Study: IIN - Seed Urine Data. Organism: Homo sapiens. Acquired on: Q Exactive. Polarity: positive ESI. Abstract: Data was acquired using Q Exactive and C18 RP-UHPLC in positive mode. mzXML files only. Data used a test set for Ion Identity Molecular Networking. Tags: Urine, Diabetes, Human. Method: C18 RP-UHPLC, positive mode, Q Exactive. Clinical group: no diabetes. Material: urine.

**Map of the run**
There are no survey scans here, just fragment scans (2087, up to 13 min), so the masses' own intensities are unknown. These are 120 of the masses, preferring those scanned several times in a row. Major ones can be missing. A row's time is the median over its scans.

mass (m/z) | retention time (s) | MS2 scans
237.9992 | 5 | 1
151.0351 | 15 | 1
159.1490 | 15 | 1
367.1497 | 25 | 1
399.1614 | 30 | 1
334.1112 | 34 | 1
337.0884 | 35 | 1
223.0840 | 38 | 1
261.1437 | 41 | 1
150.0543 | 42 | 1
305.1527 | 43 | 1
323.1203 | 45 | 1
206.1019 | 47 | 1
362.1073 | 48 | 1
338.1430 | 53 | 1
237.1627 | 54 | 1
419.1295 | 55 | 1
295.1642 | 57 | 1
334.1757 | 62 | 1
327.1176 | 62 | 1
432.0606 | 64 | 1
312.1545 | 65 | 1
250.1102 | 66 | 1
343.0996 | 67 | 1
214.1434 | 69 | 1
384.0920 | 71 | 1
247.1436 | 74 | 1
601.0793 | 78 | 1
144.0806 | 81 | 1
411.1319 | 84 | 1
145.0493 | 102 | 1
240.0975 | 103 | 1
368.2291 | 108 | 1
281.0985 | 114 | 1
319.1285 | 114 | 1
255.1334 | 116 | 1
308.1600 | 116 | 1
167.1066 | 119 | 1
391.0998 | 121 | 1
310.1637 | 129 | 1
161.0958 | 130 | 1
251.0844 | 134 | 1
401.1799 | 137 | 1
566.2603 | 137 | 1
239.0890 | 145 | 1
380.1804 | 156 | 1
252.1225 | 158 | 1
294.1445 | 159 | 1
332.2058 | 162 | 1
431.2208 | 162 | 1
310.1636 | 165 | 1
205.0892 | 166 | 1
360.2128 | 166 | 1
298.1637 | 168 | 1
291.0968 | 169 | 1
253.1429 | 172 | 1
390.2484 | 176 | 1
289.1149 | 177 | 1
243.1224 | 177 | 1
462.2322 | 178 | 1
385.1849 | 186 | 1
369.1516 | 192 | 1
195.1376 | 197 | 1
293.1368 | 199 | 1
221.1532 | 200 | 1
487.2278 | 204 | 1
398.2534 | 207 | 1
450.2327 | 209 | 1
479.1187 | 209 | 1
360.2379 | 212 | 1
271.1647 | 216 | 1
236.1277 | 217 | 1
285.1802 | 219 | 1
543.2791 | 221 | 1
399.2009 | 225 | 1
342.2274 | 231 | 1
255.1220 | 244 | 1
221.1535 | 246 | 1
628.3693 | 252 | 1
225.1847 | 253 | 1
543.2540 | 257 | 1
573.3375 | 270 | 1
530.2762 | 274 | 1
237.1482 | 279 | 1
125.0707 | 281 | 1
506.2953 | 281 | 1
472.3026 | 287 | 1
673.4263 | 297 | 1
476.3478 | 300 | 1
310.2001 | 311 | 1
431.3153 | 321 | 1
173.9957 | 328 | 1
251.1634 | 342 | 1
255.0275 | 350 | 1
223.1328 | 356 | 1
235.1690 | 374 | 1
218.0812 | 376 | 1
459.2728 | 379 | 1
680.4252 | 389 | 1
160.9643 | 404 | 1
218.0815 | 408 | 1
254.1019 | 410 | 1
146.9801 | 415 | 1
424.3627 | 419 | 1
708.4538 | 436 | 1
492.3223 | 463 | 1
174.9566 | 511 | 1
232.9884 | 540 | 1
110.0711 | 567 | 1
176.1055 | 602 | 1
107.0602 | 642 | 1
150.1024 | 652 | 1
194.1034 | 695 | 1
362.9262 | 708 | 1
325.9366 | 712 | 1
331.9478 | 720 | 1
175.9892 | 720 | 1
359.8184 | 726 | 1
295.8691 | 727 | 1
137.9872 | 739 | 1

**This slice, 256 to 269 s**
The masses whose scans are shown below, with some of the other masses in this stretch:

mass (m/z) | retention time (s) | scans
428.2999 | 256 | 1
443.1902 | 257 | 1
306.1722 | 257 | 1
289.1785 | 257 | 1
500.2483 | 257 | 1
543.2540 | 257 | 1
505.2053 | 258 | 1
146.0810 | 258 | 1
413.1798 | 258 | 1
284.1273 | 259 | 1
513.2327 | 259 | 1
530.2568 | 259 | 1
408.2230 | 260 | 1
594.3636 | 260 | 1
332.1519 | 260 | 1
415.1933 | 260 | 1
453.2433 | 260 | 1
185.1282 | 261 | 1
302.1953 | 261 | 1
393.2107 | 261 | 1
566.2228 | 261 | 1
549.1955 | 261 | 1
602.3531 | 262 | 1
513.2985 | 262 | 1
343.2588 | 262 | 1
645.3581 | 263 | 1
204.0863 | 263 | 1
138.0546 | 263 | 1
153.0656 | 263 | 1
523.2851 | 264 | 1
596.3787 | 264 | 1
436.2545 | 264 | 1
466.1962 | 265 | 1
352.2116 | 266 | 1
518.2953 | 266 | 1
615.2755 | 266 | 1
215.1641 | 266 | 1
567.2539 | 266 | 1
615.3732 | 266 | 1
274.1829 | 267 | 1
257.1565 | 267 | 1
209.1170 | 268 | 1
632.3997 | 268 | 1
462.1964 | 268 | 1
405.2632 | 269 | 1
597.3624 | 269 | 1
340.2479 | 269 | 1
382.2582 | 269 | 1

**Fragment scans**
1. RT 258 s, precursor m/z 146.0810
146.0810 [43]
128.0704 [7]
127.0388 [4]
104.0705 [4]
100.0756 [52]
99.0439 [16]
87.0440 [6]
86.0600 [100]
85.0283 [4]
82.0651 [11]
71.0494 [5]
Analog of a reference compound (CCNC(CC(=O)O)C(=O)O); mass difference -15.9949, -O. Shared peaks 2, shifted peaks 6. That gives C6H11NO3 ([M+H]+). The scaffold is a hypothesis.
Peak assignments:
82.0651 C5H8N+ (loss of CH2O2 + H2O)
86.0600 C4H8NO+ (loss of C2H4O2)
100.0756 C5H10NO+ (loss of CH2O2)
128.0704 C6H10NO2+ (loss of H2O)
146.0810 C6H12NO3+ (precursor)

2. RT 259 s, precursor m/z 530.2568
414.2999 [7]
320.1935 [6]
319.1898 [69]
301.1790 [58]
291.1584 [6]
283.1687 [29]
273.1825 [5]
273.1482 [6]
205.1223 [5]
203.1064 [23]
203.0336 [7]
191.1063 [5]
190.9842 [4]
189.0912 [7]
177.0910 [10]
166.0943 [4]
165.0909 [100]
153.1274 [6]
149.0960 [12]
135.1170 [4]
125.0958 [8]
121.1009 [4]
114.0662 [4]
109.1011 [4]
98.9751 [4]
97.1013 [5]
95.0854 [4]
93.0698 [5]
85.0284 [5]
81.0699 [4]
C25H40NO11+; most likely C25H36O11 as [M+NH4]+. No structure assigned.
Peak assignments:
81.0699 C6H9+
85.0284 C4H5O2+
93.0698 C7H9+
95.0854 C7H11+
97.1013 C7H13+
109.1011 C8H13+
121.1009 C9H13+
125.0958 C8H13O+
135.1170 C10H15+
149.0960 C10H13O+
153.1274 C10H17O+
165.0909 C10H13O2+
177.0910 C11H13O2+
189.0912 C12H13O2+
191.1063 C12H15O2+
203.0336 C11H7O4+
203.1064 C13H15O2+
205.1223 C13H17O2+
273.1482 C17H21O3+
283.1687 C19H23O2+
291.1584 C17H23O4+
301.1790 C19H25O3+
319.1898 C19H27O4+

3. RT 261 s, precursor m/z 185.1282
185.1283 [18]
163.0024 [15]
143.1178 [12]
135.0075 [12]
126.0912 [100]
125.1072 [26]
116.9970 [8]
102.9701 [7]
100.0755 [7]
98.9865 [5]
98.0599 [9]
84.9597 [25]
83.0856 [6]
C9H17N2O2+; most likely C9H16N2O2 as [M+H]+. No structure assigned.
Peak assignments:
83.0856 C6H11+ (loss of C3H6N2O2)
98.0599 C5H8NO+ (loss of C4H9NO)
100.0755 C5H10NO+ (loss of C4H7NO)
125.1072 C7H13N2+ (loss of C2H4O2)
126.0912 C7H12NO+ (loss of C2H5NO)
143.1178 C7H15N2O+ (loss of C2H2O)
185.1283 C9H17N2O2+ (precursor)
Candidates for C9H16N2O2 [M+H]+, with the chance of each:
N-[3-(2-oxopyrrolidin-1-yl)propyl]acetamide, CC(=O)NCCCN1CCCC1=O, p=0.46
not listed, p=0.54

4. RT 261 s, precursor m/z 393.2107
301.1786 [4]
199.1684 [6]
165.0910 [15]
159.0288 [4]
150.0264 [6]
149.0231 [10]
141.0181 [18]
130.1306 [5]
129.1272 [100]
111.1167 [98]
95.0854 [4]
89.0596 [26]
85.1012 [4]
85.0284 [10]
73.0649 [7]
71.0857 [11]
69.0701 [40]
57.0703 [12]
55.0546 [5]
Ion formula probably C18H33O9+.
Peak assignments:
55.0546 C4H7+
57.0703 C4H9+
69.0701 C5H9+
71.0857 C5H11+
73.0649 C4H9O+
85.0284 C4H5O2+
85.1012 C6H13+
89.0596 C4H9O2+
95.0854 C7H11+
111.1167 C8H15+
129.1272 C8H17O+
141.0181 C6H5O4+
149.0231 C8H5O3+
159.0288 C6H7O5+
165.0910 C10H13O2+
199.1684 C12H23O2+ (loss of C6H10O7)

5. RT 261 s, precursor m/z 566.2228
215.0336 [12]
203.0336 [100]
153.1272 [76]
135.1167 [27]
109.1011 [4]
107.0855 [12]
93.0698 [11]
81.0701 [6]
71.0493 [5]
C27H36NO12+; most likely C27H32O12 as [M+NH4]+. No structure assigned. Likely class: Fatty Acyls.
Peak assignments:
71.0493 C4H7O+
81.0701 C6H9+
93.0698 C7H9+
107.0855 C8H11+
109.1011 C8H13+
135.1167 C10H15+
153.1272 C10H17O+
203.0336 C11H7O4+
215.0336 C12H7O4+

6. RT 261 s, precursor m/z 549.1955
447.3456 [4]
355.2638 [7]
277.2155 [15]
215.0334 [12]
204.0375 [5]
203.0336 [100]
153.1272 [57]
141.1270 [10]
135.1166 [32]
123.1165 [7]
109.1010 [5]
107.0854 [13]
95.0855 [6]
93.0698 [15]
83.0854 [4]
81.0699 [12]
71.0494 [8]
Comes out with scan 5, and the two masses fit one molecule, C27H32O12, as [M+NH4]+ there and [M+H]+ here. So this ion is probably C27H33O12+.
Peak assignments:
71.0494 C4H7O+
81.0699 C6H9+
83.0854 C6H11+
93.0698 C7H9+
95.0855 C7H11+
107.0854 C8H11+
109.1010 C8H13+
123.1165 C9H15+
135.1166 C10H15+
141.1270 C9H17O+
153.1272 C10H17O+
203.0336 C11H7O4+
215.0334 C12H7O4+

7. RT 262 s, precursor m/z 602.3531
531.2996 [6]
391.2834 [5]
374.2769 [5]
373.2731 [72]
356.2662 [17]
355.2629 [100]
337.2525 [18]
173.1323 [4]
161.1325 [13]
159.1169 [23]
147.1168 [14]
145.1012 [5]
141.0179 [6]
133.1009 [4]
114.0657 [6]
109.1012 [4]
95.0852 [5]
Ion formula C30H52NO11+; adduct and structure open.

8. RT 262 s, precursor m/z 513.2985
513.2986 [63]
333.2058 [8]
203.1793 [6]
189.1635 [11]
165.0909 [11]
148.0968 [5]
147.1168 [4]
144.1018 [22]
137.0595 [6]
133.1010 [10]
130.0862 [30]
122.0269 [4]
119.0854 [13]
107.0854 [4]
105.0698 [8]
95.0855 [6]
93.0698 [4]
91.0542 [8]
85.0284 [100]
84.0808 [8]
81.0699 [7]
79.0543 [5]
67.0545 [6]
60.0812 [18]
Ranked ion formulas (unconfirmed): C26H45N2O6S+ 0.56. Assuming C26H45N2O6S+: fragment formulas: 333.2058 C20H29O4+, 203.1793 C15H23+, 189.1635 C14H21+, 165.0909 C10H13O2+, 148.0968 C6H14NO3+, 147.1168 C11H15+, 144.1018 C7H14NO2+, 137.0595 C8H9O2+, 133.1010 C10H13+, 130.0862 C6H12NO2+, 122.0269 C3H8NO2S+, 119.0854 C9H11+, 107.0854 C8H11+, 105.0698 C8H9+, 95.0855 C7H11+, 93.0698 C7H9+, 91.0542 C7H7+, 85.0284 C4H5O2+, 84.0808 C5H10N+, 81.0699 C6H9+, 79.0543 C6H7+, 67.0545 C5H7+, 60.0812 C3H10N+. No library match.

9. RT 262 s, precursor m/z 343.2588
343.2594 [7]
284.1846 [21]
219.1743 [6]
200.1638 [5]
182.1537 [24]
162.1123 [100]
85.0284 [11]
Ion formula probably C18H35N2O4+.
Peak assignments:
85.0284 C4H5O2+
162.1123 C7H16NO3+ (loss of C11H19NO)
182.1537 C11H20NO+ (loss of C7H15NO3)
200.1638 C11H22NO2+ (loss of C7H13NO2)
219.1743 C15H23O+
284.1846 C15H26NO4+ (loss of C3H9N)
343.2594 C18H35N2O4+ (precursor)

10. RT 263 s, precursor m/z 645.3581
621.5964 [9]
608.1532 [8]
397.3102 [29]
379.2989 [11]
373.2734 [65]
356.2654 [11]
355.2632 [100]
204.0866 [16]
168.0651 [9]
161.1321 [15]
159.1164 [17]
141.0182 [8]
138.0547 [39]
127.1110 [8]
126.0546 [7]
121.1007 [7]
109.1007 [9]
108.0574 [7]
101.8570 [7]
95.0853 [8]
By mass alone: 161.1321 C12H17+, 159.1164 C12H15+, 141.0182 C6H5O4+, 138.0547 C7H8NO2+, 121.1007 C9H13+, 109.1007 C8H13+, 95.0853 C7H11+. No confident formula. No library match.

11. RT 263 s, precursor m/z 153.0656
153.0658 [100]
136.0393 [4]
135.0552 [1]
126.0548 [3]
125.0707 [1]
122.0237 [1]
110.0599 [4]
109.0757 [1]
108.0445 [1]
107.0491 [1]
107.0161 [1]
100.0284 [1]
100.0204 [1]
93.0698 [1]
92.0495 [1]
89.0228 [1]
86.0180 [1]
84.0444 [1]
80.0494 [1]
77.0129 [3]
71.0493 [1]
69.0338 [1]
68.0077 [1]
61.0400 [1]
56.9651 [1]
[M+H]+ of C7H8N2O2, probably N1-Methyl-2-pyridone-5-carboxamide, Cn1cc(C(N)=O)ccc1=O.
Peak assignments:
69.0338 C4H5O+ (loss of C3H4N2O)
71.0493 C4H7O+ (loss of C3H2N2O)
77.0129 C4HN2+ (loss of C3H8O2)
80.0494 C5H6N+ (loss of C2H3NO2)
84.0444 C4H6NO+ (loss of C3H3NO)
92.0495 C6H6N+ (loss of CH3NO2)
108.0445 C6H6NO+ (loss of CH3NO)
109.0757 C6H9N2+ (loss of CO2)
110.0599 C6H8NO+ (loss of HNCO)
122.0237 C6H4NO2+ (loss of CH5N)
125.0707 C6H9N2O+ (loss of CO)
126.0548 C6H8NO2+ (loss of HCN)
135.0552 C7H7N2O+ (loss of H2O)
136.0393 C7H6NO2+ (loss of NH3)
153.0658 C7H9N2O2+ (precursor)
Candidates for C7H8N2O2 [M+H]+, with the chance of each:
N1-Methyl-2-pyridone-5-carboxamide, Cn1cc(C(N)=O)ccc1=O, p=0.85
not listed, p=0.15

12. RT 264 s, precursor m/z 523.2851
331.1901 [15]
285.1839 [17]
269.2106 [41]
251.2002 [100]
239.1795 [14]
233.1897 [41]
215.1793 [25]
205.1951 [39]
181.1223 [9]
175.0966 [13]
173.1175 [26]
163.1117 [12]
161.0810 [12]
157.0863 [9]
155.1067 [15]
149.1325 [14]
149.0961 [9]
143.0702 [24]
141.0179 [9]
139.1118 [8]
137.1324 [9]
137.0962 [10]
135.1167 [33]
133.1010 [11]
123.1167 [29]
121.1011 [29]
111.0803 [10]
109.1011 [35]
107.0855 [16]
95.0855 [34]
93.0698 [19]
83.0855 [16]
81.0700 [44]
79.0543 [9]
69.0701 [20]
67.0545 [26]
C23H43N2O11+; most likely C23H39NO11 as [M+NH4]+. No structure assigned.
Peak assignments:
67.0545 C5H7+
69.0701 C5H9+
79.0543 C6H7+
81.0700 C6H9+
83.0855 C6H11+
93.0698 C7H9+
95.0855 C7H11+
107.0855 C8H11+
109.1011 C8H13+
111.0803 C7H11O+
121.1011 C9H13+
123.1167 C9H15+
133.1010 C10H13+
135.1167 C10H15+
137.0962 C9H13O+
137.1324 C10H17+
139.1118 C9H15O+
141.0179 C6H5O4+
143.0702 C7H11O3+
149.0961 C10H13O+
149.1325 C11H17+
155.1067 C9H15O2+
157.0863 C8H13O3+
161.0810 C7H13O4+
163.1117 C11H15O+
173.1175 C9H17O3+
175.0966 C8H15O4+
181.1223 C11H17O2+
205.1951 C15H25+
215.1793 C16H23+
233.1897 C16H25O+
239.1795 C18H23+
251.2002 C16H27O2+
269.2106 C16H29O3+
285.1839 C19H25O2+
331.1901 C20H27O4+

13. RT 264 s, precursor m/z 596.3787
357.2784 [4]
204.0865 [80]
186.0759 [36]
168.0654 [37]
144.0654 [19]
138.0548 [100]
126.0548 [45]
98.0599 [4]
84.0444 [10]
Tentatively CC(=O)NC1C(OC2CC3C4CCC(C(C)CCC(=O)O)C4(C)CCC3C3(C)CCC(O)CC23)OC(CO)C(O)C1O or a related isomer (C32H53NO9, [M+H]+). Likely class: Steroids and steroid derivatives.
Peak assignments:
84.0444 C4H6NO+
98.0599 C5H8NO+
126.0548 C6H8NO2+
138.0548 C7H8NO2+
144.0654 C6H10NO3+
168.0654 C8H10NO3+
186.0759 C8H12NO4+
204.0865 C8H14NO5+
357.2784 C24H37O2+
Candidates for C32H53NO9 [M+H]+, with the chance of each:
CC(=O)NC1C(OC2CC3C4CCC(C(C)CCC(=O)O)C4(C)CCC3C3(C)CCC(O)CC23)OC(CO)C(O)C1O, p=0.11
CC(=O)NC1C(OC2CCC3(C)C(C2)CC(O)C2C3CCC3(C)C(C(C)CCC(=O)O)CCC23)OC(CO)C(O)C1O, p=0.08
CC(=O)NC1C(OC2CC3CC(O)CCC3(C)C3CCC4(C)C(C(C)CCC(=O)O)CCC4C23)OC(CO)C(O)C1O, p=0.05
CC(=O)NC1C(OC2CCC3(C)C(CCC4C3CC(O)C3(C)C(C(C)CCC(=O)O)CCC43)C2)OC(CO)C(O)C1O, p=0.05
CC(=O)NC1C(OC2CCC3(C)C(C2)C(O)CC2C4CCC(C(C)CCC(=O)O)C4(C)CCC23)OC(CO)C(O)C1O, p=0.04
not listed, p=0.67

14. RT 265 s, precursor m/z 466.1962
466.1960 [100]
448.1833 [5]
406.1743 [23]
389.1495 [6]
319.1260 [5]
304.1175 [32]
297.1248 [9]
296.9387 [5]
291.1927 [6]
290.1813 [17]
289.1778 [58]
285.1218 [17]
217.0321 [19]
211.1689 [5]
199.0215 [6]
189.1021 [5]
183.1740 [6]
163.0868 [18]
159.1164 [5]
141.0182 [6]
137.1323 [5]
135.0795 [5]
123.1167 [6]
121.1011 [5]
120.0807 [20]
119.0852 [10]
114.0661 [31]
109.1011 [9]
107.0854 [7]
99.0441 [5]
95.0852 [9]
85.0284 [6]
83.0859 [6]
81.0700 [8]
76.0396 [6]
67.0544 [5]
Neutral losses: C2H4O2 to 406.1743. Ranked ion formulas (unconfirmed): C25H28N3O6+ 0.87. Top candidate: [M+H]+ of C25H27N3O6. Assuming C25H28N3O6+: fragment formulas: 406.1743 C23H24N3O4+, 389.1495 C23H21N2O4+, 304.1175 C16H18NO5+, 285.1218 C16H17N2O3+, 189.1021 C11H13N2O+, 163.0868 C9H11N2O+, 159.1164 C12H15+, 141.0182 C6H5O4+, 137.1323 C10H17+, 135.0795 C9H11O+, 123.1167 C9H15+, 121.1011 C9H13+, 120.0807 C8H10N+, 119.0852 C9H11+, 114.0661 C4H8N3O+, 109.1011 C8H13+, 107.0854 C8H11+, 99.0441 C5H7O2+, 95.0852 C7H11+, 85.0284 C4H5O2+, 83.0859 C6H11+, 81.0700 C6H9+, 76.0396 C2H6NO2+, 67.0544 C5H7+. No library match.

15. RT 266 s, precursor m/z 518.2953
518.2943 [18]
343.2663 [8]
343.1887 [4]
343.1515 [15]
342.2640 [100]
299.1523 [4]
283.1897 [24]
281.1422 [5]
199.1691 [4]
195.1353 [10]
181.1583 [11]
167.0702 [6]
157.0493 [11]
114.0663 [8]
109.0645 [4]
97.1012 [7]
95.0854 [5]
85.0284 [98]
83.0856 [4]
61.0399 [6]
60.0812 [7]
Neutral losses: C6H8O6 to 342.2640. By mass alone: 97.1012 C7H13+, 95.0854 C7H11+, 85.0284 C4H5O2+, 60.0812 C3H10N+. Possible markers: 85.0284 (the acylcarnitine marker). No confident formula. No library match.

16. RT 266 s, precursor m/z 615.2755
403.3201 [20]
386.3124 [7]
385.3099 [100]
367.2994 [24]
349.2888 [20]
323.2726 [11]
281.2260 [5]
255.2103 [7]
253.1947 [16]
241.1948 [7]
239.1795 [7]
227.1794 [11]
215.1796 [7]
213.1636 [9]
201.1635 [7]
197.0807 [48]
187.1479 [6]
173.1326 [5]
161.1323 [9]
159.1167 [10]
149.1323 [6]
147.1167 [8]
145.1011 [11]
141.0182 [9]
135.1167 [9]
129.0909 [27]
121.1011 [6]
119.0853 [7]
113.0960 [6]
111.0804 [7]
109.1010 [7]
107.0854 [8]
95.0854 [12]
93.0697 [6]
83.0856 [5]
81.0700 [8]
By mass alone: 173.1326 C13H17+, 161.1323 C12H17+, 159.1167 C12H15+, 149.1323 C11H17+, 147.1167 C11H15+, 145.1011 C11H13+, 141.0182 C6H5O4+, 135.1167 C10H15+, 129.0909 C7H13O2+, 121.1011 C9H13+, 119.0853 C9H11+, 113.0960 C7H13O+, 111.0804 C7H11O+, 109.1010 C8H13+, 107.0854 C8H11+, 95.0854 C7H11+, 93.0697 C7H9+, 83.0856 C6H11+, 81.0700 C6H9+. Ranked ion formulas (unconfirmed): C28H43N2O13+ 0.43. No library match.

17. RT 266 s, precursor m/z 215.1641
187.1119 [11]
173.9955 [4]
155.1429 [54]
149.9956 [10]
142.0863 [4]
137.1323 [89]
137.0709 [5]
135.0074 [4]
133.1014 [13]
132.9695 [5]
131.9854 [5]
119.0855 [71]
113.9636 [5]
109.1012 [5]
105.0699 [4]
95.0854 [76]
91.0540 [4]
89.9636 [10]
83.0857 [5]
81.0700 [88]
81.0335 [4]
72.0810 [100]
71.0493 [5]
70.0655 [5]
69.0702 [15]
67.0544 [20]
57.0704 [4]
C12H23O3+; most likely C12H22O3 as [M+H]+. No structure assigned.
Peak assignments:
57.0704 C4H9+ (loss of C8H14O3)
67.0544 C5H7+ (loss of C7H16O3)
69.0702 C5H9+ (loss of C7H14O3)
71.0493 C4H7O+ (loss of C8H16O2)
81.0335 C5H5O+
81.0700 C6H9+ (loss of C6H14O3)
83.0857 C6H11+ (loss of C6H12O3)
91.0540 C7H7+
95.0854 C7H11+ (loss of C5H12O3)
105.0699 C8H9+
109.1012 C8H13+ (loss of C4H10O3)
119.0855 C9H11+
133.1014 C10H13+
137.1323 C10H17+ (loss of C2H6O3)
155.1429 C10H19O+ (loss of C2H4O2)
Candidates for C12H22O3 [M+H]+, with the chance of each:
CCCCCCC1CC(OC(C)=O)CO1, p=0.10
not listed, p=0.90

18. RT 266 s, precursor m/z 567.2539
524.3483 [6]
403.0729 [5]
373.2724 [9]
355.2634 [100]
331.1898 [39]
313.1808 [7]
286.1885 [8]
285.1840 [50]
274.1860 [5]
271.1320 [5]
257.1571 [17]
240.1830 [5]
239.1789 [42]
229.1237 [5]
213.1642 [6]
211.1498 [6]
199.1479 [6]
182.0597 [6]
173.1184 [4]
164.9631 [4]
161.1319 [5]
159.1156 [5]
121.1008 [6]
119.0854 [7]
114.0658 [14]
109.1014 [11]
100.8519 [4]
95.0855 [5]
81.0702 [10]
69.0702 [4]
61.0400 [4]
By mass alone: 161.1319 C12H17+, 121.1008 C9H13+, 119.0854 C9H11+, 114.0658 C4H8N3O+, 109.1014 C8H13+, 81.0702 C6H9+. No confident formula. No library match.

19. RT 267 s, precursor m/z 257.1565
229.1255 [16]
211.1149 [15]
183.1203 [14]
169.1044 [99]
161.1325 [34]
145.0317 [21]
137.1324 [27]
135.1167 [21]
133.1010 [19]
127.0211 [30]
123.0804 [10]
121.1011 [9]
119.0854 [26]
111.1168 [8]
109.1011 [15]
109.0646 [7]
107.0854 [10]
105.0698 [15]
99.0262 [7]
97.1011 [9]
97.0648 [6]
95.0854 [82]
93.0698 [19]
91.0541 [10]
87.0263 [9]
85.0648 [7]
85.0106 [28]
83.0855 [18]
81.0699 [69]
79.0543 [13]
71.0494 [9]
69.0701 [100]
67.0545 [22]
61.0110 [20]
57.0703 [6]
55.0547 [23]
Ion formula probably C14H25O2S+.
Peak assignments:
55.0547 C4H7+
57.0703 C4H9+
61.0110 C2H5S+ (loss of C12H20O2)
67.0545 C5H7+ (loss of C9H18O2S)
69.0701 C5H9+ (loss of C9H16O2S)
71.0494 C4H7O+ (loss of C10H18OS)
79.0543 C6H7+ (loss of C8H18O2S)
81.0699 C6H9+ (loss of C8H16O2S)
83.0855 C6H11+ (loss of C8H14O2S)
85.0106 C4H5S+ (loss of C10H20O2)
85.0648 C5H9O+ (loss of C9H16OS)
87.0263 C4H7S+ (loss of C10H18O2)
91.0541 C7H7+
93.0698 C7H9+ (loss of C7H16O2S)
95.0854 C7H11+ (loss of C7H14O2S)
97.0648 C6H9O+ (loss of C8H16OS)
97.1011 C7H13+ (loss of C7H12O2S)
99.0262 C5H7S+ (loss of C9H18O2)
105.0698 C8H9+
107.0854 C8H11+ (loss of C6H14O2S)
109.0646 C7H9O+ (loss of C7H16OS)
109.1011 C8H13+ (loss of C6H12O2S)
111.1168 C8H15+ (loss of C6H10O2S)
119.0854 C9H11+
121.1011 C9H13+ (loss of C5H12O2S)
123.0804 C8H11O+ (loss of C6H14OS)
127.0211 C6H7OS+ (loss of C8H18O)
133.1010 C10H13+
135.1167 C10H15+ (loss of C4H10O2S)
137.1324 C10H17+ (loss of C4H8O2S)
145.0317 C6H9O2S+ (loss of C8H16)
161.1325 C12H17+
169.1044 C10H17S+ (loss of C4H8O2)
183.1203 C11H19S+ (loss of C3H6O2)
211.1149 C12H19OS+ (loss of C2H6O)
229.1255 C12H21O2S+ (loss of C2H4)

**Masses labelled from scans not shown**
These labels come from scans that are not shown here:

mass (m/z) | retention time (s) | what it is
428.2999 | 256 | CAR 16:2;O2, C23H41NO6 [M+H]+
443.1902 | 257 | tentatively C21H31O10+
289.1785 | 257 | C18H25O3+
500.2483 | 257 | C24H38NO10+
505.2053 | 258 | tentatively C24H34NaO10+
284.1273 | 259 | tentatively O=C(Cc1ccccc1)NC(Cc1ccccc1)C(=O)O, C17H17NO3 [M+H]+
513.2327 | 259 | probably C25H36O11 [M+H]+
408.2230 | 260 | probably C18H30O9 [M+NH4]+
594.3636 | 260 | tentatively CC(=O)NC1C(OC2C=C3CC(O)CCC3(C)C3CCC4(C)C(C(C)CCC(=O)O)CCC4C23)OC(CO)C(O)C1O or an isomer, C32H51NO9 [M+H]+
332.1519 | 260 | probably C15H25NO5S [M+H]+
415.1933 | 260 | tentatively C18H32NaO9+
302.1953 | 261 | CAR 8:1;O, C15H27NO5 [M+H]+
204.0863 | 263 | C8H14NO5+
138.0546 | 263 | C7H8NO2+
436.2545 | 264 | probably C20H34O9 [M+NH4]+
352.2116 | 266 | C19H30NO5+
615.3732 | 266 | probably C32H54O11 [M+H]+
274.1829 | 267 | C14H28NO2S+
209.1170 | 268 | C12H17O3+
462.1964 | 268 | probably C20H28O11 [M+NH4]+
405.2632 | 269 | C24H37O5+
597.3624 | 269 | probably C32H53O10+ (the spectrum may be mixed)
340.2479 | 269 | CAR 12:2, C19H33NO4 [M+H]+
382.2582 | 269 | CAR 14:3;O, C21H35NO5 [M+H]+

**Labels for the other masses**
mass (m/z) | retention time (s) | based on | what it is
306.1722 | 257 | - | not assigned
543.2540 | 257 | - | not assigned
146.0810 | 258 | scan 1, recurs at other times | probably C6H11NO3 [M+H]+ (perhaps background, or a peak's tail)
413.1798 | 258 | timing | probably [M+Na]+ of the molecule that gives 408.2230 (C18H30O9)
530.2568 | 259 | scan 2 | probably C25H36O11 [M+NH4]+
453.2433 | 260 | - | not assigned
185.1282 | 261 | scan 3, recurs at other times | probably C9H16N2O2 [M+H]+ (perhaps background, or a peak's tail)
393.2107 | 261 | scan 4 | tentatively C18H33O9+
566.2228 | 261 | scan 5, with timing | probably [M+NH4]+ of the molecule that gives 549.1955 (C27H32O12)
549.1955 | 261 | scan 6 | probably C27H32O12 [M+H]+
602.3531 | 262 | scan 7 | probably C30H52NO11+
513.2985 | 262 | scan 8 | not assigned
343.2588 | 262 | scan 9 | tentatively C18H35N2O4+
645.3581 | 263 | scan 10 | not assigned
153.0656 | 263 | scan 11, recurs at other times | likely N1-Methyl-2-pyridone-5-carboxamide, C7H8N2O2 [M+H]+ (perhaps background, or a peak's tail)
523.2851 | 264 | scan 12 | probably C23H39NO11 [M+NH4]+
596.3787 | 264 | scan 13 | tentatively CC(=O)NC1C(OC2CC3C4CCC(C(C)CCC(=O)O)C4(C)CCC3C3(C)CCC(O)CC23)OC(CO)C(O)C1O or an isomer, C32H53NO9 [M+H]+
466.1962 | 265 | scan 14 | not assigned
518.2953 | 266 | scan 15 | not assigned
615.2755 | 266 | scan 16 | not assigned
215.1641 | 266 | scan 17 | probably C12H22O3 [M+H]+
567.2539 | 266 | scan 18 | not assigned
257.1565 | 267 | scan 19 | tentatively C14H25O2S+
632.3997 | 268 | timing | probably [M+NH4]+ of the molecule that gives 615.3732 (C32H54O11)

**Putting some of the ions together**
- At 260 s, 2 masses probably come from one molecule, C18H30O9: 408.2230 [M+NH4]+ and 413.1798 [M+Na]+.
- At 261 s, 2 masses probably come from one molecule, C27H32O12: 549.1955 [M+H]+ and 566.2228 [M+NH4]+.
- At 266 s, 2 masses probably come from one molecule, C32H54O11: 615.3732 [M+H]+ and 632.3997 [M+NH4]+.